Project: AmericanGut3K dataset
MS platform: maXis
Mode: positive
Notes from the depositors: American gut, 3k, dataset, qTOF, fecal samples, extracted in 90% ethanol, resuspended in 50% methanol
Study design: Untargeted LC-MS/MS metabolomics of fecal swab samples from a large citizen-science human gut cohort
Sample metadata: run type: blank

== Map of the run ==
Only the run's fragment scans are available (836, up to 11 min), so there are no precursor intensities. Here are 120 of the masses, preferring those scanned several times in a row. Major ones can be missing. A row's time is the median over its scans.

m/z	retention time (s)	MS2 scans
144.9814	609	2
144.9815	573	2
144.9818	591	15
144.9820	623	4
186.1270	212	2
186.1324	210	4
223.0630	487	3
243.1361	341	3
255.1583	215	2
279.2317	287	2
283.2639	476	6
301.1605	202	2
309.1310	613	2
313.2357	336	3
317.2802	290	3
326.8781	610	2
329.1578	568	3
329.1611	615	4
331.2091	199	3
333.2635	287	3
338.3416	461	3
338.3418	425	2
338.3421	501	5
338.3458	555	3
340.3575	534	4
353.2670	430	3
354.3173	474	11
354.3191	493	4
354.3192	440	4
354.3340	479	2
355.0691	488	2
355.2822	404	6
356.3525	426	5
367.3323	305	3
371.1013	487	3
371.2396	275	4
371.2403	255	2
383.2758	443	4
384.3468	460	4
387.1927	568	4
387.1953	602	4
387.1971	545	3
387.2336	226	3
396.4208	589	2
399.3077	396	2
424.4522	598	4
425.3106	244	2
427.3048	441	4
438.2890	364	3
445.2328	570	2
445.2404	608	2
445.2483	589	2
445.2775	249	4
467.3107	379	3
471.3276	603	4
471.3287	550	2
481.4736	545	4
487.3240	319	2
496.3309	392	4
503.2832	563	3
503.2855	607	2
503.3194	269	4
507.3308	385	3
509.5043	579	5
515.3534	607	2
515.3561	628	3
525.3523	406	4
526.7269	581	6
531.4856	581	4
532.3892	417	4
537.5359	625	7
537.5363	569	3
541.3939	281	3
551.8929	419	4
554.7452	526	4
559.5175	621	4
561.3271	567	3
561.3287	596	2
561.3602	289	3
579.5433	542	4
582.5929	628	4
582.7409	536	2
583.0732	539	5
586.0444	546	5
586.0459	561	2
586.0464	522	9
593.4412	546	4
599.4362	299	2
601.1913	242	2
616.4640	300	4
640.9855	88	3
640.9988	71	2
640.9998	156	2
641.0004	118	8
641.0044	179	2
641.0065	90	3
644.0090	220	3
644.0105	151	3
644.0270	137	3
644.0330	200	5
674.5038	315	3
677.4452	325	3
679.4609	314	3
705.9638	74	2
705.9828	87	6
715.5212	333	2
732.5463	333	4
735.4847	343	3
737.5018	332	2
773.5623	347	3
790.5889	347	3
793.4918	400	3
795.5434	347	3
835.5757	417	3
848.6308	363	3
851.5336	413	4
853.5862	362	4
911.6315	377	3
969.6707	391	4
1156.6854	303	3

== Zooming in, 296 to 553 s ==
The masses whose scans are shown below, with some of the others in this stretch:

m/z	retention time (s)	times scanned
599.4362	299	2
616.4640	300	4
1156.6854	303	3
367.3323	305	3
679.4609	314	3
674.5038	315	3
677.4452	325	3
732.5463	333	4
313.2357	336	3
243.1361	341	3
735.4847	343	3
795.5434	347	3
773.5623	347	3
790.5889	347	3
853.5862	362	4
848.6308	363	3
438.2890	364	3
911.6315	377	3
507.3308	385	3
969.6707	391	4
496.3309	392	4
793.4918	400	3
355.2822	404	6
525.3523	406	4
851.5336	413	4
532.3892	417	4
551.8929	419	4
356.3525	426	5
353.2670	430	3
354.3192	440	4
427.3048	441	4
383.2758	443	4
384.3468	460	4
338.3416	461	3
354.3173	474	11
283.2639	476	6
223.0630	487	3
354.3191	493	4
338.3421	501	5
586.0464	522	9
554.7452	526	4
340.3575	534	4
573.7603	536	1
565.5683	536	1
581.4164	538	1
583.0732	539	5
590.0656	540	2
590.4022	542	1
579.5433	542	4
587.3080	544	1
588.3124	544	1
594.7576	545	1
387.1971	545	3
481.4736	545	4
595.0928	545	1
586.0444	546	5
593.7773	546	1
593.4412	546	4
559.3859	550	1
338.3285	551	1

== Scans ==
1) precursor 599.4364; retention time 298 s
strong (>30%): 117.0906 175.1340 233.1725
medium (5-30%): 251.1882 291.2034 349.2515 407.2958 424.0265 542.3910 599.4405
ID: Ion formula C30H63O11+; adduct and structure open. This scan alone may not settle the call.

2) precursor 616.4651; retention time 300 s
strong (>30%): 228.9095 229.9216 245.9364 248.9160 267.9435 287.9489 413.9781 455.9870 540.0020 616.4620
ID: Best ion formula, uncertain: C30H66NO11+. This scan alone may not settle the call. Much of the strong signal is not assigned to this ion.

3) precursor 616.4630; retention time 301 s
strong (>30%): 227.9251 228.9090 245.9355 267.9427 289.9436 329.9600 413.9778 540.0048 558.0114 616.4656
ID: Best ion formula, uncertain: C30H66NO11+. This scan alone may not settle the call. Much of the strong signal is not assigned to this ion.

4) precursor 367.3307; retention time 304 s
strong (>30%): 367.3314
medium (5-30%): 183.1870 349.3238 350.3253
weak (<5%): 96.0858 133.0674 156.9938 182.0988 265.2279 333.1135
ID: Best ion formula, uncertain: C22H43N2O2+. This scan alone may not settle the call.

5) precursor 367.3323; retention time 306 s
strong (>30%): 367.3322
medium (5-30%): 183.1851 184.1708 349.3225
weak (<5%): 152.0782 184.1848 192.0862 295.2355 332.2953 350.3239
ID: Best ion formula, uncertain: C22H43N2O2+. Confidence 0.87.
Annotated peaks:
367.3322: precursor
349.3225: C22H41N2O+
332.2953: C22H38NO+
295.2355: C17H31N2O2+
183.1851: C11H23N2+

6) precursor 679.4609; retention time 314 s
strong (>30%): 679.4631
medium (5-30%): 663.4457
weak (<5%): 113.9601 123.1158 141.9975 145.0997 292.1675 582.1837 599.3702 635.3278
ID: Best ion formula, uncertain: C33H68NaO12+. This ion alone may not settle the call.

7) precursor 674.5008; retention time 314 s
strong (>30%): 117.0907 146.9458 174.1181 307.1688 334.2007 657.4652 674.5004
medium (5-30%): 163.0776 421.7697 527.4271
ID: Best ion formula, uncertain: C33H72NO12+. This scan alone may not settle the call.

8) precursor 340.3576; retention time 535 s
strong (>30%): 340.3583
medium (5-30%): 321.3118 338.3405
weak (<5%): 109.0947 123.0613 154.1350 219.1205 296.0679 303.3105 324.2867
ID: Best ion formula, uncertain: C22H46NO+.

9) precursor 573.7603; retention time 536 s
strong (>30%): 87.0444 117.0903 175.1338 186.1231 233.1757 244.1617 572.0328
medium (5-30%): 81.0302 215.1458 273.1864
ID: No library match. No formula scored well. Low-mass fragments fit 87.0444 C4H7O2+.

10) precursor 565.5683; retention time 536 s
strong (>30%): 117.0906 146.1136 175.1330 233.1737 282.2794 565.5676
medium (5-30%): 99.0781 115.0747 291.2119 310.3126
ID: Best ion formula, uncertain: C36H73N2O2+. This scan alone may not settle the call.

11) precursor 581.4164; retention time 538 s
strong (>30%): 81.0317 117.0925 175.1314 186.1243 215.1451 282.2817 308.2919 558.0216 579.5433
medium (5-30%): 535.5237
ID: Best ion formula, uncertain: C35H58NaO5+. This ion alone may not settle the call. Much of the strong signal is not assigned to this ion.

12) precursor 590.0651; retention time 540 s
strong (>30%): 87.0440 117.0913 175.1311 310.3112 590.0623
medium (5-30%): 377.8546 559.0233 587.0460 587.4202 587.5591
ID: Reads as inorganic or metal-containing ion. This scan alone may not settle the call. Confidence 0.78.

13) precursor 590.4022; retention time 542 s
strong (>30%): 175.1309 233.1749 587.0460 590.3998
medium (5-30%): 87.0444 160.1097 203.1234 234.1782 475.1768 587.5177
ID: Best ion formula, uncertain: C32H57NNaO7+. This ion alone may not settle the call.

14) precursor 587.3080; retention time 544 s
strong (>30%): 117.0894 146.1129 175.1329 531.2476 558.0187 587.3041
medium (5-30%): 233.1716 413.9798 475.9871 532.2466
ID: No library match. No formula scored well.

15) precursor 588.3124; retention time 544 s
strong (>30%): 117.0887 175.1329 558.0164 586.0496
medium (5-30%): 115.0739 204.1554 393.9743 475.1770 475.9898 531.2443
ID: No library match. No formula scored well.

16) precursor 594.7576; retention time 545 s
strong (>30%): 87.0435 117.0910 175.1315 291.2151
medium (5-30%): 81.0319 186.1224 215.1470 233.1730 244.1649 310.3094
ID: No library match. No formula scored well. Low-mass fragments fit 117.0910 C6H13O2+, 87.0435 C4H7O2+.

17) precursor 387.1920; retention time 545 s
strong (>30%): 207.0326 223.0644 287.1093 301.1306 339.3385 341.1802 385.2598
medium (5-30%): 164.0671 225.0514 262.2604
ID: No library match. No formula scored well.

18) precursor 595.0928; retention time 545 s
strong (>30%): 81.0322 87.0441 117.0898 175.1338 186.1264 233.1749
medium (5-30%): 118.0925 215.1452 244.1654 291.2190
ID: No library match. No formula scored well. Low-mass fragments fit 87.0441 C4H7O2+.

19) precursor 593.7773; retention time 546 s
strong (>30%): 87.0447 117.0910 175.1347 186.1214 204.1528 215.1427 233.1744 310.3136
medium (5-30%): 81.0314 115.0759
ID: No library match. No formula scored well. Low-mass fragments fit 117.0910 C6H13O2+, 115.0759 C6H11O2+, 87.0447 C4H7O2+.

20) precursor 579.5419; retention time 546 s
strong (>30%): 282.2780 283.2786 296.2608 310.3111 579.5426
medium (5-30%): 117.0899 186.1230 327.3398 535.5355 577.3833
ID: Best ion formula, uncertain: C36H71N2O3+. This scan alone may not settle the call.

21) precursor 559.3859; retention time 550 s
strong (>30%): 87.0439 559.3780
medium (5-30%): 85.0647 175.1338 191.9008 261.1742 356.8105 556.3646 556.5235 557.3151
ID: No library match. No formula scored well. Low-mass fragments fit 87.0439 C4H7O2+.

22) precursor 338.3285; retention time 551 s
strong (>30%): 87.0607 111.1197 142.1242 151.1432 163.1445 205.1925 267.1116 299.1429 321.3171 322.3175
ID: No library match. No formula scored well.

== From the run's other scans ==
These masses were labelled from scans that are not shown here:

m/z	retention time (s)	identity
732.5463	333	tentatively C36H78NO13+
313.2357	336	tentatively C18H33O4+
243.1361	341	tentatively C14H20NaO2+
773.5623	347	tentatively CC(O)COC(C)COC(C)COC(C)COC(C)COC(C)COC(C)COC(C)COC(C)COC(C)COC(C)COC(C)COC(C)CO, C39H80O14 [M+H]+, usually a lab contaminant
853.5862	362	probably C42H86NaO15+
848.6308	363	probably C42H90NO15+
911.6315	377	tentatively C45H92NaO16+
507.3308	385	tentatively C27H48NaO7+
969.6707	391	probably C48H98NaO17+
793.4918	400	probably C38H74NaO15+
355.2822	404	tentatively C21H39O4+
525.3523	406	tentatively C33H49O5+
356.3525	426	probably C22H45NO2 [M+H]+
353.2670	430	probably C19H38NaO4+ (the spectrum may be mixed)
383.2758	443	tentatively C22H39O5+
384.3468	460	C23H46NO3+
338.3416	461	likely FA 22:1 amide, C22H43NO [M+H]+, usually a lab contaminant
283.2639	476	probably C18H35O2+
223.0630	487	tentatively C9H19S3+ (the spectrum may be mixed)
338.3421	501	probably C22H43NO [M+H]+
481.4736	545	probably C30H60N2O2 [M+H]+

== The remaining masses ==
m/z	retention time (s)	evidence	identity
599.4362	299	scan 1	probably C30H63O11+
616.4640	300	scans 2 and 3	tentatively C30H66NO11+ (the spectrum may be mixed)
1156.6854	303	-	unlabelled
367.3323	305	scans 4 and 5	tentatively C22H43N2O2+
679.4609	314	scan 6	tentatively C33H68NaO12+
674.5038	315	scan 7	tentatively C33H72NO12+
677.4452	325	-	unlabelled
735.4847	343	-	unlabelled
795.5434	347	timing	probably [M+Na]+ of the molecule that gives 773.5623 (C39H80O14), usually a lab contaminant
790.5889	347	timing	probably [M+NH4]+ of the molecule that gives 773.5623 (C39H80O14), usually a lab contaminant
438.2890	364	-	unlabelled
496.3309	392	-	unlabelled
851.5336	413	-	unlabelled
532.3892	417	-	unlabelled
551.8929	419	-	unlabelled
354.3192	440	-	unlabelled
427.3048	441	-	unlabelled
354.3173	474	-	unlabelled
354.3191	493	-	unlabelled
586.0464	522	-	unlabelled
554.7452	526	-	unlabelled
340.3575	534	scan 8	tentatively C22H46NO+
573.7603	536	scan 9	unlabelled
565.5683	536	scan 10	tentatively C36H73N2O2+
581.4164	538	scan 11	tentatively C35H58NaO5+ (the spectrum may be mixed)
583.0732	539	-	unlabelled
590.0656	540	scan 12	probably an inorganic or metal-containing ion
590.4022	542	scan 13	tentatively C32H57NNaO7+
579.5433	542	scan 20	tentatively C36H71N2O3+
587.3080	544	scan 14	unlabelled
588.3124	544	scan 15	unlabelled
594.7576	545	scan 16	unlabelled
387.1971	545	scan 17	unlabelled
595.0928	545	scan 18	unlabelled
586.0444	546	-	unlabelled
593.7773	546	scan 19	unlabelled
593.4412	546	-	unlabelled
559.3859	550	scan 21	unlabelled
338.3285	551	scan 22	unlabelled

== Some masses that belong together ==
- At 347 s, 3 masses probably come from one molecule, tentatively CC(O)COC(C)COC(C)COC(C)COC(C)COC(C)COC(C)COC(C)COC(C)COC(C)COC(C)COC(C)COC(C)CO (C39H80O14), usually a lab contaminant: 773.5623 [M+H]+, 795.5434 [M+Na]+ and 790.5889 [M+NH4]+.